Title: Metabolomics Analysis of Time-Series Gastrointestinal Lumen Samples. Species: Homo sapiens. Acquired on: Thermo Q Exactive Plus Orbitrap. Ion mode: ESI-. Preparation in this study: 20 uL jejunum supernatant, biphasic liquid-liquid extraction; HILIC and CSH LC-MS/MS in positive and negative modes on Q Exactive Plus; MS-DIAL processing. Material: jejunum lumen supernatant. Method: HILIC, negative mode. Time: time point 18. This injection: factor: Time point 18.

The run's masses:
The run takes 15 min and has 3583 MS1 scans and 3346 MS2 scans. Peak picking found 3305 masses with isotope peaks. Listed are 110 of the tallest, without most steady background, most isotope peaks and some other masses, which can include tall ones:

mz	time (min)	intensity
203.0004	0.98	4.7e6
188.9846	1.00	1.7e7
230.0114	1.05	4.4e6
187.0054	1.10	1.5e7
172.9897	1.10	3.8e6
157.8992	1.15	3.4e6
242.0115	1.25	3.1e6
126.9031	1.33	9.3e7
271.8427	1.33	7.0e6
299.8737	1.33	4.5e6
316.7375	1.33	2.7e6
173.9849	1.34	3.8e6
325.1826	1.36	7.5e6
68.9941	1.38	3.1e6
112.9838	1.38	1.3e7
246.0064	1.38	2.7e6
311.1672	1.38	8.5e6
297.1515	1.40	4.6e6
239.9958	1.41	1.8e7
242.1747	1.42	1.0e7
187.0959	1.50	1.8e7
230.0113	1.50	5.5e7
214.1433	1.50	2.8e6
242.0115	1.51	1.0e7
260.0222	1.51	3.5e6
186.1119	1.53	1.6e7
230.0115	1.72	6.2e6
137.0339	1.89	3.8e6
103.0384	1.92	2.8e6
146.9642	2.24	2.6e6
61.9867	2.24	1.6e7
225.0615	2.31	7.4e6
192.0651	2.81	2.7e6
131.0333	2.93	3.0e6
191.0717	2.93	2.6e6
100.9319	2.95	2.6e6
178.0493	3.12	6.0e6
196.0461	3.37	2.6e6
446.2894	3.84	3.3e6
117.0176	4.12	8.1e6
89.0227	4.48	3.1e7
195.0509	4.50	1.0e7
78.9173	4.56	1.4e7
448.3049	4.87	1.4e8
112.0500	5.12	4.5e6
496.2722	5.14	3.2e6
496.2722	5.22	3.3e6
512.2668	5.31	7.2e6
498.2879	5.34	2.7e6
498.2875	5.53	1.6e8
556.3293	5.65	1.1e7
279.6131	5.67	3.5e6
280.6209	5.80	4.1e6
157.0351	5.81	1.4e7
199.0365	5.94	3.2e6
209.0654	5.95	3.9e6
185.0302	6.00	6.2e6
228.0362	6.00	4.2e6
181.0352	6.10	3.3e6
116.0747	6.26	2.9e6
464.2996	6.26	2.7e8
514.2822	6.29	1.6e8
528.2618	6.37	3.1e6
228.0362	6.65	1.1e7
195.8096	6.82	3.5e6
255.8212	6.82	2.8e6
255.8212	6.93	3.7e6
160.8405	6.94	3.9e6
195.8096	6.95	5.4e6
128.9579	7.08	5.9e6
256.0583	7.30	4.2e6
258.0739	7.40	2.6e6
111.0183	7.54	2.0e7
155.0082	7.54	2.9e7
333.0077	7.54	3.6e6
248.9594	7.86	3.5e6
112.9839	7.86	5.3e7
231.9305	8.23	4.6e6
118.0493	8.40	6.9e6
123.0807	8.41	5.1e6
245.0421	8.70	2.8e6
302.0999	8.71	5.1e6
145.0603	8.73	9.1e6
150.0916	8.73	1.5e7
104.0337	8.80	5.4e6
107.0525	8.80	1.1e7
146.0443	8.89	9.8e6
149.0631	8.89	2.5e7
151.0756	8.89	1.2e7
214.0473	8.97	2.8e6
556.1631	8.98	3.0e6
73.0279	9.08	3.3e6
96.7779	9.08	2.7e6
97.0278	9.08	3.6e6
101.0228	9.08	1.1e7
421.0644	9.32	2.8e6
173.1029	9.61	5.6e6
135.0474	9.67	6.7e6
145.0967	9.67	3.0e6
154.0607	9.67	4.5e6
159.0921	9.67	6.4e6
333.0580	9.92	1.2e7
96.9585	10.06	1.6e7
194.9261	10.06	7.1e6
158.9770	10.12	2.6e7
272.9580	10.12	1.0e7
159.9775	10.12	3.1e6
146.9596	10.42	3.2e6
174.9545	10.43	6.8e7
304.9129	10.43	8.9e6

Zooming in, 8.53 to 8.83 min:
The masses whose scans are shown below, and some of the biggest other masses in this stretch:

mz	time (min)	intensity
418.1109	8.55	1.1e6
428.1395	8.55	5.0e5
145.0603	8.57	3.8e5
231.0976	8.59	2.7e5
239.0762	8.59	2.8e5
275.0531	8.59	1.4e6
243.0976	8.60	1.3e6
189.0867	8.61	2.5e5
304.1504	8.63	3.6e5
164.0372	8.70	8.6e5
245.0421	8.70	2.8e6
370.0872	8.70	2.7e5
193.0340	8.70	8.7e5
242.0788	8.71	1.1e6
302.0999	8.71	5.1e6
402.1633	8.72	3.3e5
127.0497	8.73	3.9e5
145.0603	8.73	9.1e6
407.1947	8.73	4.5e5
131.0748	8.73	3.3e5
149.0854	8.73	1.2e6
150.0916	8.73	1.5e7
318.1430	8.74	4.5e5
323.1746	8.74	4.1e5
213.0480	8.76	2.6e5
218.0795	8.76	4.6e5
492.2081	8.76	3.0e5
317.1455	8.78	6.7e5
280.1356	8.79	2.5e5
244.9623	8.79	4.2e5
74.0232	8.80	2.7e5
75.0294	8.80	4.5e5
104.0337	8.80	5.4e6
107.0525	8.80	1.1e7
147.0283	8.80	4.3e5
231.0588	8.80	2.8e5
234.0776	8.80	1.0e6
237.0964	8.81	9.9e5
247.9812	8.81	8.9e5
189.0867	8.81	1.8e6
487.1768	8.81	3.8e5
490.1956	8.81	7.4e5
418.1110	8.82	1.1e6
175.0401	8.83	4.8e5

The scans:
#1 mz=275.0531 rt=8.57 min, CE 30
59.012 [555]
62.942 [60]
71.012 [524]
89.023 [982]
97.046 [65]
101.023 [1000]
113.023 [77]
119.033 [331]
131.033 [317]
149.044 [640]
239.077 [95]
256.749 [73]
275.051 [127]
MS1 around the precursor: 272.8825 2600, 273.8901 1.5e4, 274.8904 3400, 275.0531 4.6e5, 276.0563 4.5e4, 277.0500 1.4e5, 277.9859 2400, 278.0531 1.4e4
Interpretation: Tentative composition C8H16ClO8-. Estimated probability 0.52.
Assigned peaks:
- m/z 59.012 C2H3O2-
- m/z 71.012 C3H3O2-
- m/z 89.023 C3H5O3-
- m/z 101.023 C4H5O3-
- m/z 113.023 C5H5O3-
- m/z 119.033 C4H7O4-
- m/z 131.033 C5H7O4-
- m/z 149.044 C5H9O5-
- m/z 275.051 C8H16ClO8- (precursor)
Candidates for C8H16O8 [M+Cl]-, with the chance of each:
- OCC(O)C(O)C1OC(O)(CO)C(O)C1O 0.30
- OCC(O)C1OC(O)C(O)(CO)C(O)C1O 0.04
- glycero-galacto-Octulose, OCC(O)C1OC(O)(CO)C(O)C(O)C1O 0.03
- none of these 0.63

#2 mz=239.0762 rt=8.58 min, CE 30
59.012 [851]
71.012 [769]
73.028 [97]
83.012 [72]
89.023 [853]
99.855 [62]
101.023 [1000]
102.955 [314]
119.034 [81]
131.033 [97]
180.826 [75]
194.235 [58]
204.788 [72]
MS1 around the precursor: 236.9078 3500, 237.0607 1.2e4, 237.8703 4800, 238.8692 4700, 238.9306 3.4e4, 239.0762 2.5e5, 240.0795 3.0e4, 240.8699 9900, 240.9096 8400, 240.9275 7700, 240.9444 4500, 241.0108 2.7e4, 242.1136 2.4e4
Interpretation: The ion is C8H15O8-. Estimated probability 0.99.
Assigned peaks:
- m/z 59.012 C2H3O2-
- m/z 71.012 C3H3O2-
- m/z 73.028 C3H5O2-
- m/z 83.012 C4H3O2-
- m/z 89.023 C3H5O3-
- m/z 101.023 C4H5O3-
- m/z 119.034 C4H7O4-
- m/z 131.033 C5H7O4-
Candidates for C8H16O8 [M-H]-, with the chance of each:
- 2-(2,2-dihydroxyethoxy)-6-(hydroxymethyl)oxane-3,4,5-triol, OCC1OC(OCC(O)O)C(O)C(O)C1O 0.10
- glycero-galacto-Octulose, OCC(O)C1OC(O)(CO)C(O)C(O)C1O 0.06
- 2-(1,2-dihydroxyethoxy)-6-(hydroxymethyl)oxane-3,4,5-triol, OCC(O)OC1OC(CO)C(O)C(O)C1O 0.05
- 6-(1,2,3-trihydroxypropyl)oxane-2,3,4,5-tetrol, OCC(O)C(O)C1OC(O)C(O)C(O)C1O 0.04
- none of these 0.75

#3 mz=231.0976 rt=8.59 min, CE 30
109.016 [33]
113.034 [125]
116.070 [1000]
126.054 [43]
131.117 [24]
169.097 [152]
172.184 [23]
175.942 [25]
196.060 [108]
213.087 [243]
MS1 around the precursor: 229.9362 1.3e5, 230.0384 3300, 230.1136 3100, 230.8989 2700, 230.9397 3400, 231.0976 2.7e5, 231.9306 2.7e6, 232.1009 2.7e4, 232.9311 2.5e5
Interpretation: Likely Aspartyl-Valine, CC(C)C(NC(=O)C(N)CC(=O)O)C(=O)O or a close isomer (C9H16N2O5, [M-H]-). Estimated probability 0.80.
Assigned peaks:
- m/z 113.034 C4H5N2O2-
- m/z 116.070 C5H10NO2-
- m/z 126.054 C6H8NO2-
- m/z 169.097 C8H13N2O2-
- m/z 196.060 C9H10NO4-
- m/z 213.087 C9H13N2O4-

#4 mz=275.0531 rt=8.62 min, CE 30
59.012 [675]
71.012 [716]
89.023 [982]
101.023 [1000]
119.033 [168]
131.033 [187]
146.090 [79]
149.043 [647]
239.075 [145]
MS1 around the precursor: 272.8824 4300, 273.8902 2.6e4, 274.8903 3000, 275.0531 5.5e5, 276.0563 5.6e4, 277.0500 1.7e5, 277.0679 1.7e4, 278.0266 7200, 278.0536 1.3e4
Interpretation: Tentative composition C8H16ClO8-. Estimated probability 0.52.
Assigned peaks:
- m/z 59.012 C2H3O2-
- m/z 71.012 C3H3O2-
- m/z 89.023 C3H5O3-
- m/z 101.023 C4H5O3-
- m/z 119.033 C4H7O4-
- m/z 131.033 C5H7O4-
- m/z 149.043 C5H9O5-
- m/z 239.075 C8H15O8-
Candidates for C8H16O8 [M+Cl]-, with the chance of each:
- OCC(O)C(O)C1OC(O)(CO)C(O)C1O 0.30
- OCC(O)C1OC(O)C(O)(CO)C(O)C1O 0.04
- glycero-galacto-Octulose, OCC(O)C1OC(O)(CO)C(O)C(O)C1O 0.03
- none of these 0.63

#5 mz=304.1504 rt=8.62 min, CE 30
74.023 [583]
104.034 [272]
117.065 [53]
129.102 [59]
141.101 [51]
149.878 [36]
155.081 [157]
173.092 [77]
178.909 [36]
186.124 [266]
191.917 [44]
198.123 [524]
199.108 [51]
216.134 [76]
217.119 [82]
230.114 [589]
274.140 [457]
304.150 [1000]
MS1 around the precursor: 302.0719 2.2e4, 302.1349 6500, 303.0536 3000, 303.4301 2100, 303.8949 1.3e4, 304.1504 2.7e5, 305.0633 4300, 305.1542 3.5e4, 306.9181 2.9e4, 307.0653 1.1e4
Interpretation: The ion is C12H22N3O6-. Estimated probability 1.00. Likely class: Polypeptides.
Assigned peaks:
- m/z 74.023 C2H4NO2-
- m/z 104.034 C3H6NO3-
- m/z 117.065 C4H9N2O2-
- m/z 129.102 C6H13N2O-
- m/z 141.101 C7H13N2O-
- m/z 155.081 C7H11N2O2-
- m/z 173.092 C7H13N2O3-
- m/z 198.123 C9H16N3O2-
- m/z 199.108 C9H15N2O3-
- m/z 216.134 C9H18N3O3-
- m/z 304.150 C12H22N3O6- (precursor)

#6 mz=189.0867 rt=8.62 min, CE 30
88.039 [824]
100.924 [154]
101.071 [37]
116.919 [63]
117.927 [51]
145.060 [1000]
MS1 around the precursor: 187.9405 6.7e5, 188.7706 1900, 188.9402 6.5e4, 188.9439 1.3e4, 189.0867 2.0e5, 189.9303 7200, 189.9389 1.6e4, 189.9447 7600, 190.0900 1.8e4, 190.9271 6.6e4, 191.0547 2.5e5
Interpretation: [M-H]- of C7H14N2O4; a weak lead is H-thr-ala-oh, CC(NC(=O)C(N)C(C)O)C(=O)O or something close to it. Estimated probability 0.57. Likely class: Carboxylic acids and derivatives.
Assigned peaks:
- m/z 88.039 C3H6NO2-
- m/z 145.060 C5H9N2O3-

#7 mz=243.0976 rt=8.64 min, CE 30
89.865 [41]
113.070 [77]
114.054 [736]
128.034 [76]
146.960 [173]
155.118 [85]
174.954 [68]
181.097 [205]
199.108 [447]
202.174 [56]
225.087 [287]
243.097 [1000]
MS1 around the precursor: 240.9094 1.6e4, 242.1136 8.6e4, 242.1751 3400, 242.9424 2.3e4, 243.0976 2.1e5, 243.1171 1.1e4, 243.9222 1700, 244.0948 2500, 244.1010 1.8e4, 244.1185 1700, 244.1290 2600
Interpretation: [M-H]- of C10H16N2O5; a weak lead is Prolylglutamic acid, O=C(O)CCC(NC(=O)C1CCCN1)C(=O)O or something close to it. Estimated probability 0.58.
Assigned peaks:
- m/z 113.070 C5H9N2O-
- m/z 114.054 C5H8NO2-
- m/z 128.034 C5H6NO3-
- m/z 155.118 C8H15N2O-
- m/z 181.097 C9H13N2O2-
- m/z 199.108 C9H15N2O3-
- m/z 225.087 C10H13N2O4-
- m/z 243.097 C10H15N2O5- (precursor)

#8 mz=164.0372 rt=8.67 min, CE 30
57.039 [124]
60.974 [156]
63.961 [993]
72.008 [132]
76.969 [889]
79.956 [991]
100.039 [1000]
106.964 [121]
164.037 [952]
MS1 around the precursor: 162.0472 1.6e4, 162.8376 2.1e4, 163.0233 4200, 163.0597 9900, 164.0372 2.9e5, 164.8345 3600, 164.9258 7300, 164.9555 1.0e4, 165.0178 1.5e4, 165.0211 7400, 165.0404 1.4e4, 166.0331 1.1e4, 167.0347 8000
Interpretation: Methionine sulfoxide, C5H11NO3S, [M-H]-, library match (level 2). SMILES CS(=O)CCC(N)C(=O)O.
Assigned peaks:
- m/z 60.974 CHOS-
- m/z 72.008 C2H2NO2-
- m/z 76.969 CHO2S-
- m/z 100.039 C4H6NO2- from *CCC(N)C(=O)O
- m/z 164.037 C5H10NO3S- (precursor)

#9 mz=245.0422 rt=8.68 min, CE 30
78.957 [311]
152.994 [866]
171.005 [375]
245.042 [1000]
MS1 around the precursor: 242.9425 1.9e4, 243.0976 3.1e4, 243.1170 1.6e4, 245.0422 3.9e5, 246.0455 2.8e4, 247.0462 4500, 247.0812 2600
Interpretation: The ion is C6H14O8P-. Estimated probability 1.00.
Assigned peaks:
- m/z 78.957 O3P-
- m/z 152.994 C3H6O5P-
- m/z 171.005 C3H8O6P-
- m/z 245.042 C6H14O8P- (precursor)

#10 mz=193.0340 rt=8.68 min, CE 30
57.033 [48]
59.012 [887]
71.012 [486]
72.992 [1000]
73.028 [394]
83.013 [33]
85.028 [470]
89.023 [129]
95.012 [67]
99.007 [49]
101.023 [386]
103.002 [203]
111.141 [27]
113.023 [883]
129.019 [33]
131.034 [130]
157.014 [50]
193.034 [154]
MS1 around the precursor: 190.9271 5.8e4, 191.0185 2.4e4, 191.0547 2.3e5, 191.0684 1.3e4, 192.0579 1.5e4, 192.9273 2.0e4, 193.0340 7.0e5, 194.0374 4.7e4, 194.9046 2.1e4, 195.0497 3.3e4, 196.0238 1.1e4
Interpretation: The ion is C6H9O7-. Estimated probability 1.00.
Assigned peaks:
- m/z 57.033 C3H5O-
- m/z 59.012 C2H3O2-
- m/z 71.012 C3H3O2-
- m/z 72.992 C2HO3-
- m/z 73.028 C3H5O2-
- m/z 85.028 C4H5O2-
- m/z 89.023 C3H5O3-
- m/z 95.012 C5H3O2-
- m/z 99.007 C4H3O3-
- m/z 101.023 C4H5O3-
- m/z 103.002 C3H3O4-
- m/z 113.023 C5H5O3-
- m/z 131.034 C5H7O4-
- m/z 193.034 C6H9O7- (precursor)

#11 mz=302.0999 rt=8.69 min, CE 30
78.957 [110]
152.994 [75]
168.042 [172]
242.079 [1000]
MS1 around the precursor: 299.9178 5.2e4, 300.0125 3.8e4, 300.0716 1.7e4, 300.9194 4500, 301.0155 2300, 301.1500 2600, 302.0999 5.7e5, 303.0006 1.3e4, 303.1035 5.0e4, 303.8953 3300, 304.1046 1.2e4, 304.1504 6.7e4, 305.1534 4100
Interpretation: The ion is C9H21NO8P-. Estimated probability 1.00.
Assigned peaks:
- m/z 78.957 O3P-
- m/z 152.994 C3H6O5P-
- m/z 168.042 C4H11NO4P-
- m/z 242.079 C7H17NO6P-
Candidates, with the chance of each:
- Glycero-3-phosphocholine, C[N+](C)(C)CCOP(=O)([O-])OCC(O)CO as [M+HCOO]- 0.28
- CN(C)CCOP(=O)(O)OCC(O)CO as [M+CH3COO]- 0.09
- beta-glycerylphosphocholine, C[N+](C)(C)CCOP(=O)([O-])OC(CO)CO as [M+HCOO]- 0.05
- none of these 0.58

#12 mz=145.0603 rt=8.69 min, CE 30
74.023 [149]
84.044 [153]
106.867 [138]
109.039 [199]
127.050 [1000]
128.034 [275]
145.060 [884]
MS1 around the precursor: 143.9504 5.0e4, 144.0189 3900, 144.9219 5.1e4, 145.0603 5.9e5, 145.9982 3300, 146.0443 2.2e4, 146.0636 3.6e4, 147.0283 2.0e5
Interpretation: C5H10N2O3, seen as [M-H]-. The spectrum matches Glutamine, NC(=O)CCC(N)C(=O)O (MSI level 2).
Assigned peaks:
- m/z 74.023 C2H4NO2- glycinate
- m/z 84.044 C4H6NO-
- m/z 109.039 C5H5N2O-
- m/z 127.050 C5H7N2O2-
- m/z 128.034 C5H6NO3-
- m/z 145.060 C5H9N2O3- (precursor)

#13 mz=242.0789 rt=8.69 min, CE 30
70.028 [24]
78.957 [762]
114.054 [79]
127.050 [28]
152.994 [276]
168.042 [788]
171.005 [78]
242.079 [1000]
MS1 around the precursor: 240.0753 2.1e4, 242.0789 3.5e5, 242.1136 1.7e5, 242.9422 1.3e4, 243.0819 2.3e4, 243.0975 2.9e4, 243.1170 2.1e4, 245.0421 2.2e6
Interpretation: Appears at about the same time as scan 11, which has this ion among its fragments, so it may be a piece broken off in the ion source. Going by this scan only: The ion is C7H17NO6P-. Estimated probability 1.00.
Assigned peaks:
- m/z 78.957 O3P-
- m/z 114.054 C5H8NO2-
- m/z 152.994 C3H6O5P-
- m/z 168.042 C4H11NO4P-
- m/z 171.005 C3H8O6P-
- m/z 242.079 C7H17NO6P- (precursor)

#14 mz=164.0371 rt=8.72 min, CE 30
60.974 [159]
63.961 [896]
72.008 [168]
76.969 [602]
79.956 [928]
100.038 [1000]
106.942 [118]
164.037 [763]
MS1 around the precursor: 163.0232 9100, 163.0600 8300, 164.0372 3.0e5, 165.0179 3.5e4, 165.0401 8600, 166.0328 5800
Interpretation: Level 2: Methionine sulfoxide | C5H11NO3S | [M-H]- | CS(=O)CCC(N)C(=O)O.
Assigned peaks:
- m/z 60.974 CHOS-
- m/z 72.008 C2H2NO2-
- m/z 76.969 CHO2S-
- m/z 100.038 C4H6NO2- from *CCC(N)C(=O)O
- m/z 164.037 C5H10NO3S- (precursor)

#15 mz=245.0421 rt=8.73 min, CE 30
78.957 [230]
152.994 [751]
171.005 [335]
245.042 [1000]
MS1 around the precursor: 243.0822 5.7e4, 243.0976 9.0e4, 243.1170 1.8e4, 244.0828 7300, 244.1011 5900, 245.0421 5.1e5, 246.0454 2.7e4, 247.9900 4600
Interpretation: The ion is C6H14O8P-. Estimated probability 1.00.
Assigned peaks:
- m/z 78.957 O3P-
- m/z 152.994 C3H6O5P-
- m/z 171.005 C3H8O6P-
- m/z 245.042 C6H14O8P- (precursor)

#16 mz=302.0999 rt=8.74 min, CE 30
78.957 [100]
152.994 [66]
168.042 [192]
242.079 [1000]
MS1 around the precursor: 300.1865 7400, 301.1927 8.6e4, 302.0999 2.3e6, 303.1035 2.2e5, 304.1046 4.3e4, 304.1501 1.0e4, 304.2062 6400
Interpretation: The ion is C9H21NO8P-. Estimated probability 1.00.
Assigned peaks:
- m/z 78.957 O3P-
- m/z 152.994 C3H6O5P-
- m/z 168.042 C4H11NO4P-
- m/z 242.079 C7H17NO6P-
Candidates, with the chance of each:
- Glycero-3-phosphocholine, C[N+](C)(C)CCOP(=O)([O-])OCC(O)CO as [M+HCOO]- 0.28
- CN(C)CCOP(=O)(O)OCC(O)CO as [M+CH3COO]- 0.09
- beta-glycerylphosphocholine, C[N+](C)(C)CCOP(=O)([O-])OC(CO)CO as [M+HCOO]- 0.05
- none of these 0.58

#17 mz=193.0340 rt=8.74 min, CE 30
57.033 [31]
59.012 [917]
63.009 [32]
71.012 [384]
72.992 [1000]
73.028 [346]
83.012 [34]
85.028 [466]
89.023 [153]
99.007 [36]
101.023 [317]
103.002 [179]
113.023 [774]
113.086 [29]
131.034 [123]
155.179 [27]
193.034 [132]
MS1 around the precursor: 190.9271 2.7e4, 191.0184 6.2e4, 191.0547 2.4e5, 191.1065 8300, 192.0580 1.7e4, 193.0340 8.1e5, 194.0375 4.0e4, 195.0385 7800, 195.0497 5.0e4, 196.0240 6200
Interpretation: The ion is C6H9O7-. Estimated probability 1.00. Likely class: Organooxygen compounds.
Assigned peaks:
- m/z 59.012 C2H3O2-
- m/z 71.012 C3H3O2-
- m/z 72.992 C2HO3-
- m/z 73.028 C3H5O2-
- m/z 85.028 C4H5O2-
- m/z 89.023 C3H5O3-
- m/z 101.023 C4H5O3-
- m/z 103.002 C3H3O4-
- m/z 113.023 C5H5O3-
- m/z 131.034 C5H7O4-
- m/z 193.034 C6H9O7- (precursor)

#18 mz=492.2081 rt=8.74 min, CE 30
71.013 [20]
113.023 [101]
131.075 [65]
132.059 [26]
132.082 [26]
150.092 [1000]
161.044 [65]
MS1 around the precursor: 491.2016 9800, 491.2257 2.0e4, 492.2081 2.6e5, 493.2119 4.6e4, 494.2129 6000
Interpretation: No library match. No confident formula. Low-mass fragments fit 150.092 C9H12NO-, 113.023 C5H5O3-.

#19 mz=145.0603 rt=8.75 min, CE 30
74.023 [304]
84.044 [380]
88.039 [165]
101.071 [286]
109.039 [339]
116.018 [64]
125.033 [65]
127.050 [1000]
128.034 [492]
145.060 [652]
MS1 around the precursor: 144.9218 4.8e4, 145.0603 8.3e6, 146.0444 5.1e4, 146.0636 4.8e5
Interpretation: C5H10N2O3, seen as [M-H]-. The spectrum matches Glutamine, NC(CCC(N)=O)C(=O)O (MSI level 2).
Assigned peaks:
- m/z 74.023 C2H4NO2- glycinate
- m/z 84.044 C4H6NO-
- m/z 101.071 C4H9N2O-
- m/z 109.039 C5H5N2O-
- m/z 127.050 C5H7N2O2-
- m/z 128.034 C5H6NO3-
- m/z 145.060 C5H9N2O3- (precursor)

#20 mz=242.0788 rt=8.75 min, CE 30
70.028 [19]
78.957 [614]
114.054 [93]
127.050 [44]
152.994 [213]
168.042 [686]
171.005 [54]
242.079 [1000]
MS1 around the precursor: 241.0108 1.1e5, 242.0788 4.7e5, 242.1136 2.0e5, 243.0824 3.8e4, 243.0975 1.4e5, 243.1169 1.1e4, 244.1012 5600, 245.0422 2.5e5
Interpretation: Comes out with scan 11, which has this ion among its fragments, so it may be a piece broken off in the ion source. Without that clue: The ion is C7H17NO6P-. Estimated probability 1.00.
Assigned peaks:
- m/z 78.957 O3P-
- m/z 114.054 C5H8NO2-
- m/z 152.994 C3H6O5P-
- m/z 168.042 C4H11NO4P-
- m/z 171.005 C3H8O6P-
- m/z 242.079 C7H17NO6P- (precursor)

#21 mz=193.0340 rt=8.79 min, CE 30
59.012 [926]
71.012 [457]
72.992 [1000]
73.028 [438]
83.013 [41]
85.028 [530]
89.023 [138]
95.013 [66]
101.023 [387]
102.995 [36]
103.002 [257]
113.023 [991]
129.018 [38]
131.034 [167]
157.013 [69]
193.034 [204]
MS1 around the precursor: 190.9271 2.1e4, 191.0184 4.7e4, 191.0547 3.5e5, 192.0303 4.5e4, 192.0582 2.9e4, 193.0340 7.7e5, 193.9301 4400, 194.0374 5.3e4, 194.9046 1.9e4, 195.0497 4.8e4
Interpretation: The ion is C6H9O7-. Estimated probability 1.00. Likely class: Organooxygen compounds.
Assigned peaks:
- m/z 59.012 C2H3O2-
- m/z 71.012 C3H3O2-
- m/z 72.992 C2HO3-
- m/z 73.028 C3H5O2-
- m/z 83.013 C4H3O2-
- m/z 85.028 C4H5O2-
- m/z 89.023 C3H5O3-
- m/z 95.013 C5H3O2-
- m/z 101.023 C4H5O3-
- m/z 103.002 C3H3O4-
- m/z 113.023 C5H5O3-
- m/z 131.034 C5H7O4-
- m/z 157.013 C6H5O5-
- m/z 193.034 C6H9O7- (precursor)

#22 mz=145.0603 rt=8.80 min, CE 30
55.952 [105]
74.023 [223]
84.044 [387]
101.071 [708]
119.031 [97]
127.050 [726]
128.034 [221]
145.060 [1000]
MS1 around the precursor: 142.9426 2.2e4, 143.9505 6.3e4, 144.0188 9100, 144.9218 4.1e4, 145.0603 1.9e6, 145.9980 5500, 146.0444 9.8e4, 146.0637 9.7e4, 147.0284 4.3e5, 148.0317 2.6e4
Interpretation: [M-H]- of C5H10N2O3. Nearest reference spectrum Glutamine, NC(=O)CCC(N)C(=O)O; the fit is partial, so an isomer is as likely. The isomer Isoglutamine (N=C(O)C(N)CCC(=O)O) fits about as well.
Assigned peaks:
- m/z 74.023 C2H4NO2-
- m/z 84.044 C4H6NO-
- m/z 101.071 C4H9N2O-
- m/z 127.050 C5H7N2O2-
- m/z 128.034 C5H6NO3-
- m/z 145.060 C5H9N2O3- (precursor)

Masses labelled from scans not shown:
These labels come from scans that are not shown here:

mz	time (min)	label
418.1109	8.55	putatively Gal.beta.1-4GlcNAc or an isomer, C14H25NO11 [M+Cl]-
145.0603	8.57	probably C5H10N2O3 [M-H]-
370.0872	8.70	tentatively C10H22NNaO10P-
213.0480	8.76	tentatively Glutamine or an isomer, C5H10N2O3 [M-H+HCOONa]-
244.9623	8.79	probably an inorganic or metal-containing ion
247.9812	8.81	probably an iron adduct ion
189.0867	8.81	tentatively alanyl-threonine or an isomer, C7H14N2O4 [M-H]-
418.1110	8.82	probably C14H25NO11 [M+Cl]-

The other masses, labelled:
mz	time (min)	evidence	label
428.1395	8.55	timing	probably [M+HCOO]- of the molecule that gives 418.1109 (putatively Gal.beta.1-4GlcNAc or an isomer)
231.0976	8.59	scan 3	likely Aspartyl-Valine or an isomer, C9H16N2O5 [M-H]-
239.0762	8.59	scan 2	C8H15O8-
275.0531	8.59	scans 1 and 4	tentatively C8H16ClO8-
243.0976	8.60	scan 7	tentatively Prolylglutamic acid or an isomer, C10H16N2O5 [M-H]-
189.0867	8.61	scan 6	tentatively H-thr-ala-oh or an isomer, C7H14N2O4 [M-H]-
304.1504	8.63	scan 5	C12H22N3O6-
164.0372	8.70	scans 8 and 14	putatively Methionine sulfoxide, C5H11NO3S [M-H]-
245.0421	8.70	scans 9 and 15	C6H14O8P-
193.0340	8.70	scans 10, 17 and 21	C6H9O7-
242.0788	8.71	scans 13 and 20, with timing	C7H17NO6P-, probably an in-source fragment of the molecule that gives 302.0999 (C9H21NO8P-)
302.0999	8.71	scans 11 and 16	C9H21NO8P-
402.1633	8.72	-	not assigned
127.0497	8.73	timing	probably [M-H-H2O]- of the molecule that gives 145.0603 (putatively Glutamine)
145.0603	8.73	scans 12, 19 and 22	putatively Glutamine, C5H10N2O3 [M-H]-
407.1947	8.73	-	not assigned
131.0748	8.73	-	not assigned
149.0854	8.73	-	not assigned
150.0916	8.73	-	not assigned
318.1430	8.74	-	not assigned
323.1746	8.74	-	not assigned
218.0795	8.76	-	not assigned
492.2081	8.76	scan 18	not assigned
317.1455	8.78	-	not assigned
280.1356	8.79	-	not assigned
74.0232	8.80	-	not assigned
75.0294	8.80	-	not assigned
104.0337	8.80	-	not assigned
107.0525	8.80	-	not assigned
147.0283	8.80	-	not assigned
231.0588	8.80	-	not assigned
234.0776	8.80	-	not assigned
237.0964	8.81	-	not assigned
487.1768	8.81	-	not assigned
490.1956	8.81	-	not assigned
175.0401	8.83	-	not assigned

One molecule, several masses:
- At 8.55 min, 2 masses probably come from one molecule, putatively Gal.beta.1-4GlcNAc or an isomer (C14H25NO11): 418.1109 [M+Cl]- and 428.1395 [M+HCOO]-.
- At 8.73 min, 2 masses probably come from one molecule, putatively Glutamine (C5H10N2O3): 145.0603 [M-H]- and 127.0497 [M-H-H2O]-.